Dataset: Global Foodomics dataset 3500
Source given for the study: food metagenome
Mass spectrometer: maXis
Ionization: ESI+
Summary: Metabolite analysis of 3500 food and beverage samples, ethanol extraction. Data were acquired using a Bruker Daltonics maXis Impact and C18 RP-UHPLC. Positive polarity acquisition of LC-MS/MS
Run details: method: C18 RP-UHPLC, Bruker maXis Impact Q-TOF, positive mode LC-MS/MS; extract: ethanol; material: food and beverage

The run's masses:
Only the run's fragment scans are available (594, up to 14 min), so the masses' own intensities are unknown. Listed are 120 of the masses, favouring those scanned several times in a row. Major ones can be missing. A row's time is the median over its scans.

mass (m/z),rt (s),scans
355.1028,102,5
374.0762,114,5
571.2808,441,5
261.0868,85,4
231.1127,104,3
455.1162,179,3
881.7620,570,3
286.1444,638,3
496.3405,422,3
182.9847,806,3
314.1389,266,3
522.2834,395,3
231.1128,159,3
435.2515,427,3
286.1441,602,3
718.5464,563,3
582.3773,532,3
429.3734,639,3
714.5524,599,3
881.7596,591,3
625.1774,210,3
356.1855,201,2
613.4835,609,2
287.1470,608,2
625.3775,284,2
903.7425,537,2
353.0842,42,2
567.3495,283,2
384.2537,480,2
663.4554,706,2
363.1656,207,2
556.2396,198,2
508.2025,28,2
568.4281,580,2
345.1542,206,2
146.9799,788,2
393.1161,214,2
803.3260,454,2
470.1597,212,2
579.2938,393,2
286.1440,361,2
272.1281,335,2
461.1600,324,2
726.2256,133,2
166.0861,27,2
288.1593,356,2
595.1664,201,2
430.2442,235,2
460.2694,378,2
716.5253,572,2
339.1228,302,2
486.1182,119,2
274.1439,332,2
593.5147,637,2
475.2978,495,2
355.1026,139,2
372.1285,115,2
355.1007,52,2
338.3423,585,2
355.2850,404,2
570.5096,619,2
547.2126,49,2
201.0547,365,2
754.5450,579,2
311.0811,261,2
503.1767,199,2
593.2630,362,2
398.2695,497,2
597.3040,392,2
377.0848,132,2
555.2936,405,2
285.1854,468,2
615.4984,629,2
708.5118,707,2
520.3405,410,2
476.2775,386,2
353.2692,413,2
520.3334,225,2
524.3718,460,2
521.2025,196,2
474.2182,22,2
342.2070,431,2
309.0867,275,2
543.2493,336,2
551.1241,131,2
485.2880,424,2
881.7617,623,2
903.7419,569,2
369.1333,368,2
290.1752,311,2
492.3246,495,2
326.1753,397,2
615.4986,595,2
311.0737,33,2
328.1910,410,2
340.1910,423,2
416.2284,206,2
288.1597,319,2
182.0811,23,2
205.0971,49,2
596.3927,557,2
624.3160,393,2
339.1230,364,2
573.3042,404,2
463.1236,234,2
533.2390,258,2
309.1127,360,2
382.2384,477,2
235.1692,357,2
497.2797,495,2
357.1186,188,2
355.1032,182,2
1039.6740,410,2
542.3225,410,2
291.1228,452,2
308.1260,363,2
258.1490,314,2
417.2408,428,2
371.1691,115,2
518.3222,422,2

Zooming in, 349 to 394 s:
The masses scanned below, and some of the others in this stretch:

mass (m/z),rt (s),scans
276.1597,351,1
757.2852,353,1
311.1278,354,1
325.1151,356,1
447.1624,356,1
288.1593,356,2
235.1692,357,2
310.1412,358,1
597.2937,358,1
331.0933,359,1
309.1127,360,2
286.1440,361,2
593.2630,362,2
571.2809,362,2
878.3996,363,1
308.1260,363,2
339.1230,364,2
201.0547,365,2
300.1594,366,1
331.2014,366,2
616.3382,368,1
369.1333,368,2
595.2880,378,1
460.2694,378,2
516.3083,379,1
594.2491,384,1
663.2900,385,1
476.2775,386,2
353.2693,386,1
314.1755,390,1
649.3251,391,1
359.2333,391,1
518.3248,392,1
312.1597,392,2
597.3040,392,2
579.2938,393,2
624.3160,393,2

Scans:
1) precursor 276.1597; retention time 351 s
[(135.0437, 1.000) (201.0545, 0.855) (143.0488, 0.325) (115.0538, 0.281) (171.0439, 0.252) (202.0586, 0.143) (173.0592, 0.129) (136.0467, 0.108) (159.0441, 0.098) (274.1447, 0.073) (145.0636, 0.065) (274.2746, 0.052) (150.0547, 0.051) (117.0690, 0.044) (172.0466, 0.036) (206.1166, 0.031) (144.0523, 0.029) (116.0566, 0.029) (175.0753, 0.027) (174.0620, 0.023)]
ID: The ion is C16H22NO3+. Class: Benzodioxoles.
Fragment ions: 173.0592 C11H9O2+ loss of C5H13NO | 159.0441 C10H7O2+ loss of C6H15NO | 150.0547 C8H8NO2+ loss of C8H14O | 143.0488 C10H7O+ loss of C6H15NO2 | 135.0437 C8H7O2+ loss of C8H15NO | 117.0690 C9H9+ loss of C7H13NO3 | 115.0538 C9H7+ loss of C7H15NO3

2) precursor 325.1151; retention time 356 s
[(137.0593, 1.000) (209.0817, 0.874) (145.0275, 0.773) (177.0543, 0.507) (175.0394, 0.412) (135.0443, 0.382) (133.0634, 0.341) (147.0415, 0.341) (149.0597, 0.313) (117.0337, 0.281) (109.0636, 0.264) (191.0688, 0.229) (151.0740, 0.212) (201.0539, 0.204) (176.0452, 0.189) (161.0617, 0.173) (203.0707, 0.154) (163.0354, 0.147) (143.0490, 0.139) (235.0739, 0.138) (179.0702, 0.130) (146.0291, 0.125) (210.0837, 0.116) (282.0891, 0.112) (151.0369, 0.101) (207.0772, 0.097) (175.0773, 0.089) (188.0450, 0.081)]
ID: Tentative formulas, best first: C13H17N4O6+, score 0.25.

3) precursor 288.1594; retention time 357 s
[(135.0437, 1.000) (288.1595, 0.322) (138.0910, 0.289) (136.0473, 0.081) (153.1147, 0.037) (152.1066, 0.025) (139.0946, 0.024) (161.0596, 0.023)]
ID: [M+H]+, C17H21NO3, O=C(C=CCCc1ccc2c(c1)OCO2)N1CCCCC1, Piperanine [level 2]. Class: Organoheterocyclic compounds / Benzodioxoles.
Fragment ions: 288.1595 precursor | 161.0596 C10H9O2+ loss of C7H13NO | 152.1066 C9H14NO+ (piece *CC=CC(=O)N1CCCCC1) | 138.0910 C8H12NO+ (piece *C=CC(=O)N1CCCCC1) | 135.0437 C8H7O2+ methylenedioxybenzyl or methoxybenzoyl

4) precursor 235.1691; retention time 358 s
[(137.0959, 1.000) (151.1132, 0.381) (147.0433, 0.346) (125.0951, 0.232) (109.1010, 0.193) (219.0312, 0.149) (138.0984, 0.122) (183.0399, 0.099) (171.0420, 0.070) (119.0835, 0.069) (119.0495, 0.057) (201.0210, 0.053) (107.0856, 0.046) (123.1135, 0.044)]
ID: Likely formula C15H22O2 ([M+H]+, ion C15H23O2+). A better scan would help confirm this.
Structure candidates for C15H22O2 [M+H]+, most likely first: CC(C)=CC(=O)CC(C)C1CCC(C)=CC1=O, p=0.26 | none of these, p=0.74
Fragment ions: 137.0959 C9H13O+ loss of C6H10O | 125.0951 C8H13O+ loss of C7H10O | 119.0495 C8H7O+ loss of C7H16O | 109.1010 C8H13+ loss of C7H10O2 | 107.0856 C8H11+ loss of C7H12O2

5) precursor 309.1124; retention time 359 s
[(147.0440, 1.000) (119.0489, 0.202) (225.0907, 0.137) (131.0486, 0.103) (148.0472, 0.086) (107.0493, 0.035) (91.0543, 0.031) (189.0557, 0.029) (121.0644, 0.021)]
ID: Bisdemethoxycurcumin, C19H16O4, [M+H]+, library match (level 2). SMILES O=C(C=Cc1ccc(O)cc1)CC(=O)C=Cc1ccc(O)cc1. Class: Diarylheptanoids.
Fragment ions: 225.0907 C15H13O2+ loss of C4H4O2 | 147.0440 C9H7O2+ coumaroyl acylium | 131.0486 C9H7O+ loss of C10H10O3 | 121.0644 C8H9O+ (piece *C=Cc1ccc(O)cc1) | 119.0489 C8H7O+ (piece *C=Cc1ccc(O)cc1) | 107.0493 C7H7O+ | 91.0543 C7H7+ benzyl/tropylium

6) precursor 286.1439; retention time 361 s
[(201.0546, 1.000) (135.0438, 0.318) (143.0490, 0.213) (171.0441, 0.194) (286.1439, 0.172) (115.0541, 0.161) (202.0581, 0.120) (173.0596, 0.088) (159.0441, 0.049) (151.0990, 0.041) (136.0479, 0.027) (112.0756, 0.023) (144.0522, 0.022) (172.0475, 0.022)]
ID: [M+H]+, C17H19NO3, O1COc2cc(C=CC=CC(=O)N3CCCCC3)ccc21, Piperine [level 2] Isomers are not excluded. (Alkaloids and derivatives).
Fragment ions: 286.1439 precursor | 201.0546 C12H9O3+ (piece *C(=O)C=CC=Cc1ccc2c(c1)OCO2) | 173.0596 C11H9O2+ (piece *C=CC=Cc1ccc2c(c1)OCO2) | 171.0441 C11H7O2+ loss of C6H13NO | 159.0441 C10H7O2+ loss of C7H13NO | 143.0490 C10H7O+ loss of C7H13NO2 | 135.0438 C8H7O2+ loss of C9H13NO | 115.0541 C9H7+ loss of C8H13NO3

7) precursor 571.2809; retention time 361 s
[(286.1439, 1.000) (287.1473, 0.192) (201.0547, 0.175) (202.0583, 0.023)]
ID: Elutes with scan 6, and together they fit one molecule, C17H19NO3, as [M+H]+ there and [2M+H]+ here. So this ion is probably C34H39N2O6+.
Fragment ions: 286.1439 C17H20NO3+ | 201.0547 C12H9O3+

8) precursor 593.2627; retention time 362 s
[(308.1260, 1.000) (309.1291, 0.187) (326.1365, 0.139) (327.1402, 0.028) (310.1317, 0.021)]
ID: Appears at about the same time as scan 6, and the two masses fit one molecule, C17H19NO3, as [M+H]+ there and [2M+Na]+ here. The ion is then C34H38N2NaO6+.
Fragment ions: 326.1365 C17H21NNaO4+ | 308.1260 C17H19NNaO3+

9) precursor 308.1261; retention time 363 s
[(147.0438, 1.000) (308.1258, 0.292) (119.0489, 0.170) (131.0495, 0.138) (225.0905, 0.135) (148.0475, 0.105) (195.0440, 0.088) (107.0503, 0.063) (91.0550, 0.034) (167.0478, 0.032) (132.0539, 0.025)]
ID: Elutes with scan 6, and together they fit one molecule, C17H19NO3, as [M+H]+ there and [M+Na]+ here. [M+Na]+ of C17H19NO3, probably Piperine, O=C(C=CC=Cc1ccc2c(c1)OCO2)N1CCCCC1. Class: Benzodioxoles. This ion alone may not settle the call.
Fragment ions: 308.1258 precursor | 225.0905 C15H13O2+ loss of C2H6NNaO | 195.0440 C13H7O2+ | 147.0438 C9H7O2+ (piece *C=Cc1ccc2c(c1)OCO2) | 131.0495 C9H7O+ loss of C8H12NNaO2 | 119.0489 C8H7O+ loss of C9H12NNaO2

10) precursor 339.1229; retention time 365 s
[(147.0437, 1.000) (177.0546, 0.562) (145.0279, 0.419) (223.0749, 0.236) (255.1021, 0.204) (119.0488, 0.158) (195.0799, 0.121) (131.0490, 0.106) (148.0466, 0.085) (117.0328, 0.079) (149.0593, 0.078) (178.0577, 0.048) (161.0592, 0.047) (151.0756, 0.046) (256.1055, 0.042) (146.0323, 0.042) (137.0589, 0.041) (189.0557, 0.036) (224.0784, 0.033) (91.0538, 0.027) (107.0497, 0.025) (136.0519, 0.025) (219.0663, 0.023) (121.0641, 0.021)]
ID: [M+H]+, C20H18O5, COc1cc(C=CC(=O)CC(=O)C=Cc2ccc(O)cc2)ccc1O, Demethoxycurcumin [level 2]. Compound class: Phenylpropanoids and polyketides > Diarylheptanoids.
Fragment ions: 255.1021 C16H15O3+ loss of C4H4O2 | 223.0749 C15H11O2+ loss of C5H8O3 | 195.0799 C14H11O+ loss of C6H8O4 | 177.0546 C10H9O3+ feruloyl acylium | 161.0592 C10H9O2+ (piece *CC(=O)C=Cc1ccc(O)cc1) | 151.0756 C9H11O2+ loss of C11H8O3 | 149.0593 C9H9O2+ loss of C11H10O3 | 147.0437 C9H7O2+ coumaroyl acylium | 145.0279 C9H5O2+ loss of C11H14O3 | 137.0589 C8H9O2+ | 131.0490 C9H7O+ | 121.0641 C8H9O+ (piece *C=Cc1ccc(O)cc1) | 119.0488 C8H7O+ (piece *C=Cc1ccc(O)cc1) | 117.0328 C8H5O+

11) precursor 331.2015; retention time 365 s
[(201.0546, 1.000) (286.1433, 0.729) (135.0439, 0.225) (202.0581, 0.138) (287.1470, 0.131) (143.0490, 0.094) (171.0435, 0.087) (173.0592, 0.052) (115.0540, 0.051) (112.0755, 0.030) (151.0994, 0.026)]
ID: Likely formula C19H26N2O3 ([M+H]+, ion C19H27N2O3+). Class: Benzodioxoles.
Fragment ions: 286.1433 C17H20NO3+ loss of C2H7N | 201.0546 C12H9O3+ loss of C7H18N2 | 173.0592 C11H9O2+ loss of C8H18N2O | 171.0435 C11H7O2+ loss of C8H20N2O | 143.0490 C10H7O+ loss of C9H20N2O2 | 135.0439 C8H7O2+ loss of C11H20N2O | 115.0540 C9H7+

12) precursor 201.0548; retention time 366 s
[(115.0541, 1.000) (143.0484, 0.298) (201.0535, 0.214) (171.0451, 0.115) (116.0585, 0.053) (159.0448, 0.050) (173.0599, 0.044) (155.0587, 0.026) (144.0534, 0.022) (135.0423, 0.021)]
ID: The ion is C12H9O3+. Class: Benzodioxoles.
Fragment ions: 201.0535 precursor | 173.0599 C11H9O2+ loss of CO | 159.0448 C10H7O2+ loss of C2H2O | 143.0484 C10H7O+ loss of C2H2O2 | 115.0541 C9H7+ loss of C3H2O3

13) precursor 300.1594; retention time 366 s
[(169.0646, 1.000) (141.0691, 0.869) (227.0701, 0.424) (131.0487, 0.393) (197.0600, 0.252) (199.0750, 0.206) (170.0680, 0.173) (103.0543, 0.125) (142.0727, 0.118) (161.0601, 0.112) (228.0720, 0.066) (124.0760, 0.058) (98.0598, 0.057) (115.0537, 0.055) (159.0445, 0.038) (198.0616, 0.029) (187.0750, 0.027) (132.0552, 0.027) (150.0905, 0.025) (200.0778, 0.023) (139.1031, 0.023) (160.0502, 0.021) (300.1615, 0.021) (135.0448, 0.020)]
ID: The ion is C18H22NO3+. Class: Benzodioxoles.
Fragment ions: 300.1615 precursor | 227.0701 C14H11O3+ loss of C4H11N | 199.0750 C13H11O2+ loss of C5H11NO | 197.0600 C13H9O2+ loss of C5H13NO | 169.0646 C12H9O+ loss of C6H13NO2 | 161.0601 C10H9O2+ loss of C8H13NO | 141.0691 C11H9+ loss of C7H13NO3 | 131.0487 C9H7O+ loss of C9H15NO2 | 124.0760 C7H10NO+ loss of C11H12O2 | 115.0537 C9H7+ loss of C9H15NO3 | 103.0543 C8H7+ loss of C10H15NO3 | 98.0598 C5H8NO+

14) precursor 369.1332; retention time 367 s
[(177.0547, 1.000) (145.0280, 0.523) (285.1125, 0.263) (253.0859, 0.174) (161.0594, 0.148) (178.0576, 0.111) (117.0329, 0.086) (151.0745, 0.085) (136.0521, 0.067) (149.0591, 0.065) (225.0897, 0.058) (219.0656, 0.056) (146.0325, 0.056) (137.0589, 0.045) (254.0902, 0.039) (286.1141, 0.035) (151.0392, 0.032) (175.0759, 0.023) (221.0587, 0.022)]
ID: Level 2: curcumin | C21H20O6 | [M+H]+ | COc1cc(C=CC(=O)CC(=O)C=Cc2ccc(O)c(OC)c2)ccc1O Ambiguous: COc1cc(C=CC(=O)C=C(O)C=Cc2ccc(O)c(OC)c2)ccc1O fits too. Belongs to Phenylpropanoids and polyketides / Diarylheptanoids.
Fragment ions: 285.1125 C17H17O4+ loss of C4H4O2 | 253.0859 C16H13O3+ loss of C5H8O3 | 225.0897 C15H13O2+ loss of C6H8O4 | 219.0656 C12H11O4+ loss of C9H10O2 | 177.0547 C10H9O3+ loss of C11H12O3 | 175.0759 C11H11O2+ loss of C10H10O4 | 161.0594 C10H9O2+ | 151.0745 C9H11O2+ | 151.0392 C8H7O3+ | 149.0591 C9H9O2+ | 145.0280 C9H5O2+ | 137.0589 C8H9O2+ | 117.0329 C8H5O+

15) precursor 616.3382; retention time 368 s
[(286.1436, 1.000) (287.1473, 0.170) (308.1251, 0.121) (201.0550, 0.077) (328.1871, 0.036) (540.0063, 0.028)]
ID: Likely formula C18H21NO3 ([2M+NH4]+, ion C36H46N3O6+). Class: Benzodioxoles. This ion alone may not settle the call.
Fragment ions: 286.1436 C17H20NO3+ | 201.0550 C12H9O3+

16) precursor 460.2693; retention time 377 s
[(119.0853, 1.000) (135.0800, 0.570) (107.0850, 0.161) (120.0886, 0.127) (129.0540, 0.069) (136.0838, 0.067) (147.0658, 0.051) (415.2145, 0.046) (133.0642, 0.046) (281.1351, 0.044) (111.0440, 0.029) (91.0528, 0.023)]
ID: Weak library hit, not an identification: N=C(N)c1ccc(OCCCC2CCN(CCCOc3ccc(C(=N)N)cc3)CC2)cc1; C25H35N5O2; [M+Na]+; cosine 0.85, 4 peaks. By mass alone: 119.0853 C9H11+, 107.0850 C8H11+.

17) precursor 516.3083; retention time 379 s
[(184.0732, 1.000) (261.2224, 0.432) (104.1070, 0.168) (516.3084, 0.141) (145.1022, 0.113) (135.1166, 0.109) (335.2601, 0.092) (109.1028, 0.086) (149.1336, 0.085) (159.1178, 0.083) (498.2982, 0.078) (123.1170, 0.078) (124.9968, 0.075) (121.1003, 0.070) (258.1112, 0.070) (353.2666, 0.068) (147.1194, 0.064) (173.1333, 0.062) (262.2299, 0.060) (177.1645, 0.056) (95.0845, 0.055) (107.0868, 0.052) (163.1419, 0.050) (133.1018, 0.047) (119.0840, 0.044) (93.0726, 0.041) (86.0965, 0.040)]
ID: Level 3: LPC 18:4 | C26H46NO7P | [M+H]+. Double-bond position and branching are not determined.
Fragment ions: 516.3084 precursor | 498.2982 C26H45NO6P+ loss of H2O | 258.1112 C15H16NO3+ | 184.0732 C5H15NO4P+ | 177.1645 C13H21+ | 173.1333 C13H17+ | 135.1166 C10H15+ | 133.1018 C10H13+ | 123.1170 C9H15+ | 121.1003 C9H13+ | 104.1070 C5H14NO+ | 95.0845 C7H11+ | 86.0965 C5H12N+

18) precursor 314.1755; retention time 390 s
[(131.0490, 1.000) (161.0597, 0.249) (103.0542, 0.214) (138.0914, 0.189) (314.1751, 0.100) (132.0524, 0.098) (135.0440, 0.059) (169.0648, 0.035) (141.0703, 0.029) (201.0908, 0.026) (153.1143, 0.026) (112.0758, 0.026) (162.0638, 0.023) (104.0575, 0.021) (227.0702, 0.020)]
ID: The ion is C19H24NO3+. Class: Benzodioxoles.
Fragment ions: 314.1751 precursor | 161.0597 C10H9O2+ loss of C9H15NO | 138.0914 C8H12NO+ loss of C11H12O2 | 135.0440 C8H7O2+ loss of C11H17NO | 131.0490 C9H7O+ loss of C10H17NO2 | 103.0542 C8H7+

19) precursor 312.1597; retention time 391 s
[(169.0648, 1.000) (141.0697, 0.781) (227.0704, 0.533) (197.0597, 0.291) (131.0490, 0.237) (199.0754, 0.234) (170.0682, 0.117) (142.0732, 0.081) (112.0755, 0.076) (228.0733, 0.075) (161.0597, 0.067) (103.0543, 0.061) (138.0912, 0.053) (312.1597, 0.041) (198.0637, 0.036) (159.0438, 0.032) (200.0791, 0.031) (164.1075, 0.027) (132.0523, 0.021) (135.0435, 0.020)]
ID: The ion is C19H22NO3+. Class: Benzodioxoles.
Fragment ions: 312.1597 precursor | 227.0704 C14H11O3+ loss of C5H11N | 199.0754 C13H11O2+ loss of C6H11NO | 197.0597 C13H9O2+ loss of C6H13NO | 169.0648 C12H9O+ loss of C7H13NO2 | 161.0597 C10H9O2+ loss of C9H13NO | 141.0697 C11H9+ loss of C8H13NO3 | 138.0912 C8H12NO+ loss of C11H10O2 | 131.0490 C9H7O+ loss of C10H15NO2 | 112.0755 C6H10NO+ | 103.0543 C8H7+

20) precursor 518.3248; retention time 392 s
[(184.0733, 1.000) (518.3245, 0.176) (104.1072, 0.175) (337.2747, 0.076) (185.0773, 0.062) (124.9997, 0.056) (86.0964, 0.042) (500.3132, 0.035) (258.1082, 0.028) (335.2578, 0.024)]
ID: Fragments are those of a lysophosphatidylcholine. Mass fits LPC 18:3, C26H48NO7P, as [M+H]+.
Fragment ions: 518.3245 precursor | 337.2747 C21H37O3+ loss of C5H12NO4P | 184.0733 C5H15NO4P+ | 124.9997 C2H6O4P+ | 104.1072 C5H14NO+ | 86.0964 C5H12N+

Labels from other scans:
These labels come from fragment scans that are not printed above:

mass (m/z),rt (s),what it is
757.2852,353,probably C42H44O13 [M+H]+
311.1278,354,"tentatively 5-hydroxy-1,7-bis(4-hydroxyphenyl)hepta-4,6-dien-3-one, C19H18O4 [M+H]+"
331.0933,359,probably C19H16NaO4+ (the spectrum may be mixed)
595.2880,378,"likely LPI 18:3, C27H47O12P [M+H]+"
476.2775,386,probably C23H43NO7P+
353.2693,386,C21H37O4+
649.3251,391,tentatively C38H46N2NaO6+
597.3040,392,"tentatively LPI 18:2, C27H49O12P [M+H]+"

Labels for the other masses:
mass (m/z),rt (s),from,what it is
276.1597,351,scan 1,C16H22NO3+
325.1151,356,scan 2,not assigned
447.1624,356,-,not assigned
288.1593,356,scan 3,"putatively Piperanine, C17H21NO3 [M+H]+"
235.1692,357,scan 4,probably C15H22O2 [M+H]+
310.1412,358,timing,probably [M+Na]+ of the molecule that gives 288.1593 (putatively Piperanine)
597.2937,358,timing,probably [2M+Na]+ of the molecule that gives 288.1593 (putatively Piperanine)
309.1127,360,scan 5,"putatively Bisdemethoxycurcumin, C19H16O4 [M+H]+"
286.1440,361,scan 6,"putatively Piperine, C17H19NO3 [M+H]+"
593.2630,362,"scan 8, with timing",probably [2M+Na]+ of the molecule that gives 286.1440 (putatively Piperine)
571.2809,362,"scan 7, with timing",probably [2M+H]+ of the molecule that gives 286.1440 (putatively Piperine)
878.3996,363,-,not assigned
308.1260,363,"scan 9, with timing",probably [M+Na]+ of the molecule that gives 286.1440 (putatively Piperine)
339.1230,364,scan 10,"putatively Demethoxycurcumin, C20H18O5 [M+H]+"
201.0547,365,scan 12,C12H9O3+
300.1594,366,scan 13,C18H22NO3+
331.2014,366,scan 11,probably C19H26N2O3 [M+H]+
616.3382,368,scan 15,probably C18H21NO3 [2M+NH4]+
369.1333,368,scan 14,"putatively curcumin or an isomer, C21H20O6 [M+H]+"
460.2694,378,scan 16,not assigned
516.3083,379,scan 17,"LPC 18:4, C26H46NO7P [M+H]+"
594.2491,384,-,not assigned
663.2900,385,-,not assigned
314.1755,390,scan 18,C19H24NO3+
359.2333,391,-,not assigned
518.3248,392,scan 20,"LPC 18:3, C26H48NO7P [M+H]+"
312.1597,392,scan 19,C19H22NO3+
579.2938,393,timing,probably [M+H-H2O]+ of the molecule that gives 597.3040 (tentatively LPI 18:2)
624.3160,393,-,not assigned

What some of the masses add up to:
- At 356 s, 3 masses probably come from one molecule, putatively Piperanine (C17H21NO3): 288.1593 [M+H]+, 310.1412 [M+Na]+ and 597.2937 [2M+Na]+.
- At 361 s, 4 masses probably come from one molecule, putatively Piperine (C17H19NO3): 286.1440 [M+H]+, 308.1260 [M+Na]+, 571.2809 [2M+H]+ and 593.2630 [2M+Na]+.
- At 392 s, 2 masses probably come from one molecule, tentatively LPI 18:2 (C27H49O12P): 597.3040 [M+H]+ and 579.2938 [M+H-H2O]+.